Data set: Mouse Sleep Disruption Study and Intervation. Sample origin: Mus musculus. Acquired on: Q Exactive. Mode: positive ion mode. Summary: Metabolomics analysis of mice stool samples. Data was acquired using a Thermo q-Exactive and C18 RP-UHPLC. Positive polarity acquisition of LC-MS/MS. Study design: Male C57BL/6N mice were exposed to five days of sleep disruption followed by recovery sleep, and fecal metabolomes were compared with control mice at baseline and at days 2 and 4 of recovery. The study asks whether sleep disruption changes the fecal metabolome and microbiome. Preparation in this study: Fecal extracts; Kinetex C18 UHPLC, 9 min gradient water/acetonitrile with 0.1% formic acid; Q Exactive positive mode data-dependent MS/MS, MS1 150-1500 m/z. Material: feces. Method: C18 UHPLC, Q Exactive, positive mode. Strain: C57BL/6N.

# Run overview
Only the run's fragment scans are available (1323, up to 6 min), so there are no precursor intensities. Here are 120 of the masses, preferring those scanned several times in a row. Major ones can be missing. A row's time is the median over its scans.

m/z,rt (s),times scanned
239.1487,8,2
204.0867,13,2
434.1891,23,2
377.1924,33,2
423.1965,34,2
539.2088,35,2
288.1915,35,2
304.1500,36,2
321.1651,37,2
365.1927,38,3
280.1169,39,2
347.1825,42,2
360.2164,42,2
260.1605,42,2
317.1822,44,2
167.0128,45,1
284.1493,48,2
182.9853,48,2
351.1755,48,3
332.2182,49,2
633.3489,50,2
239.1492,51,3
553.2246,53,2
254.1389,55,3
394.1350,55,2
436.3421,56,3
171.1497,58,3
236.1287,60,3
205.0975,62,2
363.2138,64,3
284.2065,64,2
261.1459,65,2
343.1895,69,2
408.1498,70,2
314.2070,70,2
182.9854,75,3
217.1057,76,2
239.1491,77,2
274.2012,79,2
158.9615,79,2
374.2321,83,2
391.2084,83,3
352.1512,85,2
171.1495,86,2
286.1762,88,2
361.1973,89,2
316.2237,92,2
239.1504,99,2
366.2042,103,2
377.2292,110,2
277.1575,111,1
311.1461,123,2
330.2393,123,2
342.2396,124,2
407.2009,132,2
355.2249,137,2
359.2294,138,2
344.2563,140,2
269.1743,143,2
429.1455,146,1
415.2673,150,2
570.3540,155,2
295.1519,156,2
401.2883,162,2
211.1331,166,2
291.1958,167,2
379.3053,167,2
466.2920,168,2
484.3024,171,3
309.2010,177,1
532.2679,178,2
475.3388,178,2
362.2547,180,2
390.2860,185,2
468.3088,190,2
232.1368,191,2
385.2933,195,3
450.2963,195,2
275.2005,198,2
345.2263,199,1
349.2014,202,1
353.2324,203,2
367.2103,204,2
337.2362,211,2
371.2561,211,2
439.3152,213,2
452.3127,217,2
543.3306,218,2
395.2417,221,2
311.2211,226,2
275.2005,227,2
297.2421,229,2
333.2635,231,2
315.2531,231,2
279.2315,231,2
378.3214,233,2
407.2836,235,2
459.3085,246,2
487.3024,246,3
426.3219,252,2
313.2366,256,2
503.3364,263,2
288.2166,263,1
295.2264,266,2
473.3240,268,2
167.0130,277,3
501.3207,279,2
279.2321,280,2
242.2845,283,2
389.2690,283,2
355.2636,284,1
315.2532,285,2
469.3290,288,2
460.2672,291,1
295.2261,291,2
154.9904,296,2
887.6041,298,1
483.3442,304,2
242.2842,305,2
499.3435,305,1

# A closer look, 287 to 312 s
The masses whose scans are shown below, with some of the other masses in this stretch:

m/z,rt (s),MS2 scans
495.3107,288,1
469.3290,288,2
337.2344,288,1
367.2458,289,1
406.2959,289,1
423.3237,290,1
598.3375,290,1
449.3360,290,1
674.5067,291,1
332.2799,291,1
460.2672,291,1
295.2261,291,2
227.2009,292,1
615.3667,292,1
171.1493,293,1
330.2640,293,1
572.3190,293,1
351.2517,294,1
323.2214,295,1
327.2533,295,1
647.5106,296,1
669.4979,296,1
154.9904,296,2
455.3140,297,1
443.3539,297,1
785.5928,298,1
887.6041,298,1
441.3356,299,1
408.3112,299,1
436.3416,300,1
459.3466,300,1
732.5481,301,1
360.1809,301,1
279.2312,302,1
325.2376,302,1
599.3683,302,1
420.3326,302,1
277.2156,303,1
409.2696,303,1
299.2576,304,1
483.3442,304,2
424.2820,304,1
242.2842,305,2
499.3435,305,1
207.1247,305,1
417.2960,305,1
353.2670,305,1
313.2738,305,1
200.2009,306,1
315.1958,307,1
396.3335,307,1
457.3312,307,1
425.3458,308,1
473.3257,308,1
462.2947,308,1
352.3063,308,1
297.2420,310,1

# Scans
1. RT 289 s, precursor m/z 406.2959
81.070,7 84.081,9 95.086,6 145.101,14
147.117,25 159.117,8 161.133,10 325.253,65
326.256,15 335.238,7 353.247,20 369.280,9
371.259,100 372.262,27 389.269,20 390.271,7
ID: Ion C24H40NO4+, likely [M+NH4]+ of C24H36O4; structure open. Class: Steroids and steroid derivatives.
Ranked candidates for C24H36O4 [M+NH4]+:
  3,12-Diketocholanic acid, CC(CCC(=O)O)C1CCC2C3CCC4CC(=O)CCC4(C)C3CC(=O)C12C, p=45%
  3,7-Diketocholanic acid, CC(CCC(=O)O)C1CCC2C3C(=O)CC4CC(=O)CCC4(C)C3CCC12C, p=7%
  none of these, p=48%
Fragment ions:
  m/z 389.269 C24H37O4+ loss of NH3
  m/z 371.259 C24H35O3+ loss of H2O + NH3
  m/z 353.247 C24H33O2+ loss of 2 H2O + NH3
  m/z 335.238 C24H31O+
  m/z 325.253 C23H33O+
  m/z 161.133 C12H17+
  m/z 159.117 C12H15+
  m/z 147.117 C11H15+
  m/z 145.101 C11H13+
  m/z 95.086 C7H11+
  m/z 81.070 C6H9+

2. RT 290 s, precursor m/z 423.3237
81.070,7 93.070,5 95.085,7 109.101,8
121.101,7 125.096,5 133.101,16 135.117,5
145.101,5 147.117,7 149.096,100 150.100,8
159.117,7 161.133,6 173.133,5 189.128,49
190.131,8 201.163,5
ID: The ion is C29H43O2+.
Fragment ions:
  m/z 201.163 C15H21+
  m/z 189.128 C13H17O+
  m/z 173.133 C13H17+
  m/z 161.133 C12H17+
  m/z 159.117 C12H15+
  m/z 149.096 C10H13O+
  m/z 147.117 C11H15+
  m/z 145.101 C11H13+
  m/z 135.117 C10H15+
  m/z 133.101 C10H13+
  m/z 125.096 C8H13O+
  m/z 121.101 C9H13+
  m/z 109.101 C8H13+
  m/z 95.085 C7H11+
  m/z 93.070 C7H9+
  m/z 81.070 C6H9+

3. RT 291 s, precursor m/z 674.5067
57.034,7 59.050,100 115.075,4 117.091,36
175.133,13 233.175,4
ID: PPG (11), CC(O)COC(C)COC(C)COC(C)COC(C)COC(C)COC(C)COC(C)COC(C)COC(C)COC(C)CO; C33H68O12, [M+NH4]+. No standard was run.
Ranked candidates for C33H68O12 [M+NH4]+:
  PPG (11), CC(O)COC(C)COC(C)COC(C)COC(C)COC(C)COC(C)COC(C)COC(C)COC(C)COC(C)CO, p=94%
  none of these, p=6%
Fragment ions:
  m/z 233.175 C12H25O4+
  m/z 175.133 C9H19O3+
  m/z 117.091 C6H13O2+
  m/z 115.075 C6H11O2+
  m/z 59.050 C3H7O+
  m/z 57.034 C3H5O+

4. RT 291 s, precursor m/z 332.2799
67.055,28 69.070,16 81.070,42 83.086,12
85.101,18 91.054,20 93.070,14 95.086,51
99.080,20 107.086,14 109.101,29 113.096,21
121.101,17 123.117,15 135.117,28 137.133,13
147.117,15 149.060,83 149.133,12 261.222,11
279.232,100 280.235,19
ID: Ion C18H38NO4+, likely [M+NH4]+ of C18H34O4; structure open.
Fragment ions:
  m/z 279.232 C18H31O2+ loss of 2 H2O + NH3
  m/z 261.222 C18H29O+
  m/z 149.133 C11H17+
  m/z 147.117 C11H15+
  m/z 137.133 C10H17+
  m/z 135.117 C10H15+
  m/z 123.117 C9H15+
  m/z 121.101 C9H13+
  m/z 113.096 C7H13O+
  m/z 109.101 C8H13+
  m/z 107.086 C8H11+
  m/z 99.080 C6H11O+
  m/z 95.086 C7H11+
  m/z 93.070 C7H9+
  m/z 91.054 C7H7+
  m/z 85.101 C6H13+
  m/z 83.086 C6H11+
  m/z 81.070 C6H9+
  m/z 69.070 C5H9+
  m/z 67.055 C5H7+

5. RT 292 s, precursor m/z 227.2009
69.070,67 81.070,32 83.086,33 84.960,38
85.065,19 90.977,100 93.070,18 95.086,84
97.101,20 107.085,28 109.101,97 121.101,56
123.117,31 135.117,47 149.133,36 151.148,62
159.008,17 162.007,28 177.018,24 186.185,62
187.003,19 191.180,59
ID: Ion C14H27O2+, likely [M+H]+ of C14H26O2; structure open.
Fragment ions:
  m/z 191.180 C14H23+ loss of 2 H2O
  m/z 151.148 C11H19+ loss of C3H8O2
  m/z 149.133 C11H17+
  m/z 123.117 C9H15+
  m/z 121.101 C9H13+
  m/z 109.101 C8H13+
  m/z 107.085 C8H11+
  m/z 97.101 C7H13+
  m/z 95.086 C7H11+
  m/z 93.070 C7H9+
  m/z 85.065 C5H9O+
  m/z 83.086 C6H11+
  m/z 81.070 C6H9+
  m/z 69.070 C5H9+

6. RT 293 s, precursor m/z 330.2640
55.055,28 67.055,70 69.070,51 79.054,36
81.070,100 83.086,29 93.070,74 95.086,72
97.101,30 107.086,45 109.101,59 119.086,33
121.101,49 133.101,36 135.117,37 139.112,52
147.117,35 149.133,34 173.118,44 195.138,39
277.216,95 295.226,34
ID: The ion is C18H36NO4+.
Fragment ions:
  m/z 295.226 C18H31O3+ loss of H2O + NH3
  m/z 277.216 C18H29O2+ loss of 2 H2O + NH3
  m/z 173.118 C9H17O3+
  m/z 149.133 C11H17+
  m/z 147.117 C11H15+
  m/z 139.112 C9H15O+
  m/z 135.117 C10H15+
  m/z 133.101 C10H13+
  m/z 121.101 C9H13+
  m/z 119.086 C9H11+
  m/z 109.101 C8H13+
  m/z 107.086 C8H11+
  m/z 97.101 C7H13+
  m/z 95.086 C7H11+
  m/z 93.070 C7H9+
  m/z 83.086 C6H11+
  m/z 81.070 C6H9+
  m/z 79.054 C6H7+
  m/z 69.070 C5H9+
  m/z 67.055 C5H7+
  m/z 55.055 C4H7+

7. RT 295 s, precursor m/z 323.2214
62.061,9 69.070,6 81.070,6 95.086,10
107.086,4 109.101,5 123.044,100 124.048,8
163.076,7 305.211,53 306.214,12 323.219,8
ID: The ion is C19H31O4+.
Fragment ions:
  m/z 323.219 C19H31O4+ precursor
  m/z 305.211 C19H29O3+ loss of H2O
  m/z 163.076 C10H11O2+
  m/z 123.044 C7H7O2+
  m/z 109.101 C8H13+
  m/z 107.086 C8H11+
  m/z 95.086 C7H11+
  m/z 81.070 C6H9+
  m/z 69.070 C5H9+

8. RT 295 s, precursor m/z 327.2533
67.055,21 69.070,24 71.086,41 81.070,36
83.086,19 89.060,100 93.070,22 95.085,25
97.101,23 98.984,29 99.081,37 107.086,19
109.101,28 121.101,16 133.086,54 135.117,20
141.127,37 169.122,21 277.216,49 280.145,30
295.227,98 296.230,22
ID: Ion C19H35O4+, likely [M+H]+ of C19H34O4; structure open.
Fragment ions:
  m/z 295.227 C18H31O3+ loss of CH4O
  m/z 277.216 C18H29O2+
  m/z 169.122 C10H17O2+
  m/z 141.127 C9H17O+
  m/z 135.117 C10H15+
  m/z 121.101 C9H13+
  m/z 109.101 C8H13+
  m/z 107.086 C8H11+
  m/z 99.081 C6H11O+
  m/z 97.101 C7H13+
  m/z 95.085 C7H11+
  m/z 93.070 C7H9+
  m/z 83.086 C6H11+
  m/z 81.070 C6H9+
  m/z 71.086 C5H11+
  m/z 69.070 C5H9+
  m/z 67.055 C5H7+

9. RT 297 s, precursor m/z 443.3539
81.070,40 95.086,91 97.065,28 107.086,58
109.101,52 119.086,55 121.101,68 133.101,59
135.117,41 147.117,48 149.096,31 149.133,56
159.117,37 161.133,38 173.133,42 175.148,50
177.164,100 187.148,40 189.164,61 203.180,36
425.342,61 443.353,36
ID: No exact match. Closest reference: Soyaspongenol C, CC1(C)C=CC2(C)CCC3(C)C(=CCC4C5(C)CCC(O)C(C)(CO)C5CCC43C)C2C1 ([M+H]+ 441.3727), shifted by +1.9793 (+O -CH2). That gives C29H46O3 ([M+H]+). Treat the relationship as a lead only.
Fragment ions:
  m/z 443.353 C29H47O3+ precursor
  m/z 425.342 C29H45O2+ loss of H2O
  m/z 203.180 C15H23+
  m/z 189.164 C14H21+
  m/z 187.148 C14H19+
  m/z 177.164 C13H21+
  m/z 175.148 C13H19+
  m/z 173.133 C13H17+
  m/z 161.133 C12H17+
  m/z 159.117 C12H15+
  m/z 149.133 C11H17+
  m/z 149.096 C10H13O+
  m/z 147.117 C11H15+
  m/z 135.117 C10H15+
  m/z 133.101 C10H13+
  m/z 121.101 C9H13+
  m/z 119.086 C9H11+
  m/z 109.101 C8H13+
  m/z 107.086 C8H11+
  m/z 97.065 C6H9O+
  m/z 95.086 C7H11+
  m/z 81.070 C6H9+

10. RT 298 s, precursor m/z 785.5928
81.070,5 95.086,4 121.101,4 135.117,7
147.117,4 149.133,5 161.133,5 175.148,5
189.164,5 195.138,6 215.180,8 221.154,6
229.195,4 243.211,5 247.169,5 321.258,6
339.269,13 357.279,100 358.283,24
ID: The ion is C48H81O8+.
Fragment ions:
  m/z 357.279 C24H37O2+
  m/z 339.269 C24H35O+
  m/z 321.258 C24H33+
  m/z 247.169 C16H23O2+
  m/z 243.211 C18H27+
  m/z 229.195 C17H25+
  m/z 221.154 C14H21O2+
  m/z 215.180 C16H23+
  m/z 195.138 C12H19O2+
  m/z 189.164 C14H21+
  m/z 175.148 C13H19+
  m/z 161.133 C12H17+
  m/z 149.133 C11H17+
  m/z 147.117 C11H15+
  m/z 135.117 C10H15+
  m/z 121.101 C9H13+
  m/z 95.086 C7H11+
  m/z 81.070 C6H9+

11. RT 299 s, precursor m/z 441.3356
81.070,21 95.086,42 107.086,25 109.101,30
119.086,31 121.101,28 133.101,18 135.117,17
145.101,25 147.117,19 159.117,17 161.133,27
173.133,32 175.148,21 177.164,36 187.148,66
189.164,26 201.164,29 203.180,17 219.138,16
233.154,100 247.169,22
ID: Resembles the [M+H-2H2O]+ spectrum of Obeticholic acid (CCC1C(O)C2C3CCC(C(C)CCC(=O)O)C3(C)CCC2C2(C)CCC(O)CC12, m/z 385.3101); the precursor differs by +C3H4O. That gives C29H45O3+. The link is tentative.
Fragment ions:
  m/z 247.169 C16H23O2+
  m/z 233.154 C15H21O2+
  m/z 219.138 C14H19O2+
  m/z 203.180 C15H23+
  m/z 201.164 C15H21+
  m/z 189.164 C14H21+
  m/z 187.148 C14H19+
  m/z 177.164 C13H21+
  m/z 175.148 C13H19+
  m/z 173.133 C13H17+
  m/z 161.133 C12H17+
  m/z 159.117 C12H15+
  m/z 147.117 C11H15+
  m/z 145.101 C11H13+
  m/z 135.117 C10H15+
  m/z 133.101 C10H13+
  m/z 121.101 C9H13+
  m/z 119.086 C9H11+
  m/z 109.101 C8H13+
  m/z 107.086 C8H11+
  m/z 95.086 C7H11+
  m/z 81.070 C6H9+

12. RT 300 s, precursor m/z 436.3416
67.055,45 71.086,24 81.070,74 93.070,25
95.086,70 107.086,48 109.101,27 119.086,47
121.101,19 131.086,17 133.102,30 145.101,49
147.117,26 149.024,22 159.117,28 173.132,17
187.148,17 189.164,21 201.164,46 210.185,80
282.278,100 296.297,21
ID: The ion is C26H46NO4+.
Fragment ions:
  m/z 282.278 C18H36NO+
  m/z 210.185 C13H24NO+
  m/z 201.164 C15H21+
  m/z 189.164 C14H21+
  m/z 187.148 C14H19+
  m/z 173.132 C13H17+
  m/z 159.117 C12H15+
  m/z 149.024 C8H5O3+
  m/z 147.117 C11H15+
  m/z 145.101 C11H13+
  m/z 133.102 C10H13+
  m/z 131.086 C10H11+
  m/z 121.101 C9H13+
  m/z 119.086 C9H11+
  m/z 109.101 C8H13+
  m/z 107.086 C8H11+
  m/z 95.086 C7H11+
  m/z 93.070 C7H9+
  m/z 81.070 C6H9+
  m/z 71.086 C5H11+
  m/z 67.055 C5H7+

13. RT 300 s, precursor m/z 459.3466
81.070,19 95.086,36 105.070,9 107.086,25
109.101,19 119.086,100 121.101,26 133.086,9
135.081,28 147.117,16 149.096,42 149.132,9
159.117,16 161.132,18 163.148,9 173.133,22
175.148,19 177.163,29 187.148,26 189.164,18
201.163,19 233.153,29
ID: Ion C29H47O4+, likely [M+H]+ of C29H46O4; structure open.
Fragment ions:
  m/z 233.153 C15H21O2+
  m/z 201.163 C15H21+
  m/z 189.164 C14H21+
  m/z 187.148 C14H19+
  m/z 177.163 C13H21+
  m/z 175.148 C13H19+
  m/z 173.133 C13H17+
  m/z 163.148 C12H19+
  m/z 161.132 C12H17+
  m/z 159.117 C12H15+
  m/z 149.132 C11H17+
  m/z 149.096 C10H13O+
  m/z 147.117 C11H15+
  m/z 135.081 C9H11O+
  m/z 121.101 C9H13+
  m/z 119.086 C9H11+
  m/z 109.101 C8H13+
  m/z 107.086 C8H11+
  m/z 105.070 C8H9+
  m/z 95.086 C7H11+
  m/z 81.070 C6H9+

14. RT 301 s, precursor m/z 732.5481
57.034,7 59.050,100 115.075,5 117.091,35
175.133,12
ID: PPG (12), CC(O)COC(C)COC(C)COC(C)COC(C)COC(C)COC(C)COC(C)COC(C)COC(C)COC(C)COC(C)CO; C36H74O13, [M+NH4]+. No standard was run.
Ranked candidates for C36H74O13 [M+NH4]+:
  PPG (12), CC(O)COC(C)COC(C)COC(C)COC(C)COC(C)COC(C)COC(C)COC(C)COC(C)COC(C)COC(C)CO, p=95%
  none of these, p=5%
Fragment ions:
  m/z 175.133 C9H19O3+
  m/z 117.091 C6H13O2+
  m/z 115.075 C6H11O2+
  m/z 59.050 C3H7O+
  m/z 57.034 C3H5O+

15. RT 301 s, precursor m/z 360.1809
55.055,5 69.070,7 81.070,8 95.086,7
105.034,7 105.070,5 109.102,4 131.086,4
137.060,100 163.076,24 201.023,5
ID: The ion is C20H26NO5+.
Fragment ions:
  m/z 163.076 C10H11O2+
  m/z 137.060 C8H9O2+
  m/z 131.086 C10H11+
  m/z 109.102 C8H13+
  m/z 105.070 C8H9+
  m/z 105.034 C7H5O+
  m/z 95.086 C7H11+
  m/z 81.070 C6H9+
  m/z 69.070 C5H9+
  m/z 55.055 C4H7+

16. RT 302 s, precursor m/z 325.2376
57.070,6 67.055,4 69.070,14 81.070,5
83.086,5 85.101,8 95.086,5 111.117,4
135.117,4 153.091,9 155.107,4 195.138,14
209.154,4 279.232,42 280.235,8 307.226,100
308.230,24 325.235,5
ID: Ion C19H33O4+, likely [M+H]+ of C19H32O4; structure open.
Fragment ions:
  m/z 325.235 C19H33O4+ precursor
  m/z 307.226 C19H31O3+ loss of H2O
  m/z 279.232 C18H31O2+ loss of CH2O2
  m/z 209.154 C13H21O2+
  m/z 195.138 C12H19O2+
  m/z 155.107 C9H15O2+
  m/z 153.091 C9H13O2+
  m/z 135.117 C10H15+
  m/z 111.117 C8H15+
  m/z 95.086 C7H11+
  m/z 85.101 C6H13+
  m/z 83.086 C6H11+
  m/z 81.070 C6H9+
  m/z 69.070 C5H9+
  m/z 67.055 C5H7+
  m/z 57.070 C4H9+

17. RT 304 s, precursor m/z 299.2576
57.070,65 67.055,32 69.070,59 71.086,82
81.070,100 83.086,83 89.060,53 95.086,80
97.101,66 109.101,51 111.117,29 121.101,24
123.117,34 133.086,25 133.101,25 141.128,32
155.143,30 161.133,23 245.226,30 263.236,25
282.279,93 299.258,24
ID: The ion is C18H35O3+.
Fragment ions:
  m/z 299.258 C18H35O3+ precursor
  m/z 263.236 C18H31O+ loss of 2 H2O
  m/z 245.226 C18H29+ loss of 3 H2O
  m/z 161.133 C12H17+
  m/z 155.143 C10H19O+
  m/z 141.128 C9H17O+
  m/z 133.101 C10H13+
  m/z 123.117 C9H15+
  m/z 121.101 C9H13+
  m/z 111.117 C8H15+
  m/z 109.101 C8H13+
  m/z 97.101 C7H13+
  m/z 95.086 C7H11+
  m/z 83.086 C6H11+
  m/z 81.070 C6H9+
  m/z 71.086 C5H11+
  m/z 69.070 C5H9+
  m/z 67.055 C5H7+
  m/z 57.070 C4H9+

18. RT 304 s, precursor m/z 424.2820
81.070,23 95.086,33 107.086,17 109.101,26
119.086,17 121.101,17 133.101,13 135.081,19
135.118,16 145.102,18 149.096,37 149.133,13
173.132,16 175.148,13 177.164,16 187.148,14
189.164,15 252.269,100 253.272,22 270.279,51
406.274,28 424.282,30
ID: Candidate ion formulas, none certain: C20H43NO6P+ 0.84; C22H38N3O5+ 0.10. The first would be C20H42NO6P as [M+H]+. Assuming C20H43NO6P+: fragment formulas: 406.274 C20H41NO5P+, 270.279 C17H36NO+, 252.269 C17H34N+, 189.164 C14H21+, 187.148 C14H19+, 177.164 C13H21+, 175.148 C13H19+, 173.132 C13H17+, 149.133 C11H17+, 149.096 C10H13O+, 145.102 C11H13+, 135.118 C10H15+, 135.081 C9H11O+, 133.101 C10H13+, 121.101 C9H13+, 119.086 C9H11+, 109.101 C8H13+, 107.086 C8H11+, 95.086 C7H11+, 81.070 C6H9+. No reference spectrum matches.

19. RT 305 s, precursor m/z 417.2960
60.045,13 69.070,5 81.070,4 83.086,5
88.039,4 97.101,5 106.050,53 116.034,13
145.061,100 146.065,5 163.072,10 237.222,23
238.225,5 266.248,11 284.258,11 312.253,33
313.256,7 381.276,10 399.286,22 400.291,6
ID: Ion C21H41N2O6+, likely [M+H]+ of C21H40N2O6; structure open.
Ranked candidates for C21H40N2O6 [M+H]+:
  CCCCCCCCCCCCCC(O)CC(=O)NCC(=O)NC(CO)C(=O)O (in silico), p=15%
  CC(C)CCCCCCCCCCC(O)CC(=O)NCC(=O)NC(CO)C(=O)O (in silico), p=6%
  none of these, p=79%
Fragment ions:
  m/z 399.286 C21H39N2O5+ loss of H2O
  m/z 381.276 C21H37N2O4+ loss of 2 H2O
  m/z 312.253 C18H34NO3+
  m/z 284.258 C17H34NO2+
  m/z 266.248 C17H32NO+
  m/z 237.222 C16H29O+
  m/z 163.072 C5H11N2O4+
  m/z 145.061 C5H9N2O3+
  m/z 116.034 C4H6NO3+
  m/z 106.050 C3H8NO3+
  m/z 97.101 C7H13+
  m/z 88.039 C3H6NO2+
  m/z 83.086 C6H11+
  m/z 81.070 C6H9+
  m/z 69.070 C5H9+
  m/z 60.045 C2H6NO+

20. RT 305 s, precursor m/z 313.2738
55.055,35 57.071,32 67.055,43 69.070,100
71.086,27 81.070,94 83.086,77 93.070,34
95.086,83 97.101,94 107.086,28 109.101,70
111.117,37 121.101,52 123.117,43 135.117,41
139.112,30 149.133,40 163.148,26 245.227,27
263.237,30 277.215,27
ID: The ion is C19H37O3+.
Fragment ions:
  m/z 263.237 C18H31O+
  m/z 245.227 C18H29+
  m/z 163.148 C12H19+
  m/z 149.133 C11H17+
  m/z 139.112 C9H15O+
  m/z 135.117 C10H15+
  m/z 123.117 C9H15+
  m/z 121.101 C9H13+
  m/z 111.117 C8H15+
  m/z 109.101 C8H13+
  m/z 107.086 C8H11+
  m/z 97.101 C7H13+
  m/z 95.086 C7H11+
  m/z 93.070 C7H9+
  m/z 83.086 C6H11+
  m/z 81.070 C6H9+
  m/z 71.086 C5H11+
  m/z 69.070 C5H9+
  m/z 67.055 C5H7+
  m/z 57.071 C4H9+
  m/z 55.055 C4H7+

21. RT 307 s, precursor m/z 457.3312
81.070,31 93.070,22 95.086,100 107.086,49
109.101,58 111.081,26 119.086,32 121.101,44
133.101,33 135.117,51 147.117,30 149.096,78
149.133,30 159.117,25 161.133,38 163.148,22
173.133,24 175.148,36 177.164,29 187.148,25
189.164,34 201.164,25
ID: Level 3: related to the [M+H]+ ion of Betulonic acid, C=C(C)C1CCC2(C(=O)O)CCC3(C)C(CCC4C5(C)CCC(=O)C(C)(C)C5CCC43C)C12, with +O -CH2 (+1.9793 Da). So [M+H]+ of C29H44O4. The scaffold is a hypothesis.
Fragment ions:
  m/z 201.164 C15H21+
  m/z 189.164 C14H21+
  m/z 187.148 C14H19+
  m/z 177.164 C13H21+
  m/z 175.148 C13H19+
  m/z 173.133 C13H17+
  m/z 163.148 C12H19+
  m/z 161.133 C12H17+
  m/z 159.117 C12H15+
  m/z 149.133 C11H17+
  m/z 149.096 C10H13O+
  m/z 147.117 C11H15+
  m/z 135.117 C10H15+
  m/z 133.101 C10H13+
  m/z 121.101 C9H13+
  m/z 119.086 C9H11+
  m/z 111.081 C7H11O+
  m/z 109.101 C8H13+
  m/z 107.086 C8H11+
  m/z 95.086 C7H11+
  m/z 93.070 C7H9+
  m/z 81.070 C6H9+

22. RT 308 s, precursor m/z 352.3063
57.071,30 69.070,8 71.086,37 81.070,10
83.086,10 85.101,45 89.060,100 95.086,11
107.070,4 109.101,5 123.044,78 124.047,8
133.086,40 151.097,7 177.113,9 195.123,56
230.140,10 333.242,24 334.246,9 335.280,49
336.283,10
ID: Ion C18H42NO5+, likely [M+NH4]+ of C18H38O5; structure open.
Ranked candidates for C18H38O5 [M+NH4]+:
  2-[2-[2-(2-decoxyethoxy)ethoxy]ethoxy]ethanol, CCCCCCCCCCOCCOCCOCCOCCO, p=49%
  2-[2-[2-[2-(8-methylnonoxy)ethoxy]ethoxy]ethoxy]ethanol, CC(C)CCCCCCCOCCOCCOCCOCCO, p=6%
  2-[2-[2-[2-(3-methylnonoxy)ethoxy]ethoxy]ethoxy]ethanol, CCCCCCC(C)CCOCCOCCOCCOCCO, p=5%
  2-[2-[2-[2-(7-methylnonoxy)ethoxy]ethoxy]ethoxy]ethanol, CCC(C)CCCCCCOCCOCCOCCOCCO, p=3%
  none of these, p=37%
Fragment ions:
  m/z 335.280 C18H39O5+ loss of NH3
  m/z 195.123 C8H19O5+
  m/z 151.097 C6H15O4+
  m/z 109.101 C8H13+
  m/z 107.070 C4H11O3+
  m/z 95.086 C7H11+
  m/z 85.101 C6H13+
  m/z 83.086 C6H11+
  m/z 81.070 C6H9+
  m/z 71.086 C5H11+
  m/z 69.070 C5H9+
  m/z 57.071 C4H9+

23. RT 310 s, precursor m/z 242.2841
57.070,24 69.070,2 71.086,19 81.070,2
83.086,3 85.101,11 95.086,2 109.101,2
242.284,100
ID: The ion is C16H36N+.
Fragment ions:
  m/z 242.284 C16H36N+ precursor
  m/z 85.101 C6H13+
  m/z 83.086 C6H11+
  m/z 71.086 C5H11+
  m/z 69.070 C5H9+
  m/z 57.070 C4H9+

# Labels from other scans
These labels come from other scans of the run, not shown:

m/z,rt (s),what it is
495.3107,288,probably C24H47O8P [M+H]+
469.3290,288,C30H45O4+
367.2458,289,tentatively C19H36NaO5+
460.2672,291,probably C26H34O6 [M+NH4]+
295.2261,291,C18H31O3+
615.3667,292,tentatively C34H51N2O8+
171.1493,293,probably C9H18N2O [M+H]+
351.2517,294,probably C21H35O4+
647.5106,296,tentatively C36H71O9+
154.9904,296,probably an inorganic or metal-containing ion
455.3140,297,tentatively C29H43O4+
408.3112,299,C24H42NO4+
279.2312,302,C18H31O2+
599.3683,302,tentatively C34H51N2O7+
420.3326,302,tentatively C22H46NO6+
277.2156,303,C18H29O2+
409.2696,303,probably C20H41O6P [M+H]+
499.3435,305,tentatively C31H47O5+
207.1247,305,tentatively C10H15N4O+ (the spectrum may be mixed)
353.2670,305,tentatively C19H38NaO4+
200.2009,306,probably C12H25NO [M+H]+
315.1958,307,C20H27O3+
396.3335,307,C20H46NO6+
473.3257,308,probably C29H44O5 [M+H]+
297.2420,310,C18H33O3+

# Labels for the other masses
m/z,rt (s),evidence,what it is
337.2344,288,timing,probably [M+Na]+ of the molecule that gives 332.2799 (C18H34O4)
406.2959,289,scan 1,probably C24H36O4 [M+NH4]+
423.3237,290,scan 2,C29H43O2+
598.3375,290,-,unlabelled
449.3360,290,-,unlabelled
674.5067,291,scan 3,"PPG (11), C33H68O12 [M+NH4]+, usually a lab contaminant"
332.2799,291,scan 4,probably C18H34O4 [M+NH4]+
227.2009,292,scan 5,probably C14H26O2 [M+H]+
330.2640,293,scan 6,C18H36NO4+
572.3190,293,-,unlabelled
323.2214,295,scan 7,C19H31O4+
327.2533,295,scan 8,probably C19H34O4 [M+H]+
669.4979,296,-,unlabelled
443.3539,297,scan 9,probably C29H46O3 [M+H]+
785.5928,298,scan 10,C48H81O8+
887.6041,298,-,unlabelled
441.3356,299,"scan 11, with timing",probably [M+H-H2O]+ of the molecule that gives 459.3466 (C29H46O4)
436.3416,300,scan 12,C26H46NO4+
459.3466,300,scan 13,probably C29H46O4 [M+H]+
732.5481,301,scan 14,"PPG (12), C36H74O13 [M+NH4]+, usually a lab contaminant"
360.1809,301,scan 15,C20H26NO5+
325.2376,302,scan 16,probably C19H32O4 [M+H]+
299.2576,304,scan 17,C18H35O3+
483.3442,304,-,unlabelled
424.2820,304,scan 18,unlabelled
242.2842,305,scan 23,C16H36N+
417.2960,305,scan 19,probably C21H40N2O6 [M+H]+
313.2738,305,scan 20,C19H37O3+
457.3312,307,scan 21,probably C29H44O4 [M+H]+
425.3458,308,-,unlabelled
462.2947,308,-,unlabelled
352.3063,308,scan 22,probably C18H38O5 [M+NH4]+

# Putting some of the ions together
- At 291 s, 2 masses probably come from one molecule, C18H34O4: 332.2799 [M+NH4]+ and 337.2344 [M+Na]+.
- At 300 s, 2 masses probably come from one molecule, C29H46O4: 459.3466 [M+H]+ and 441.3356 [M+H-H2O]+.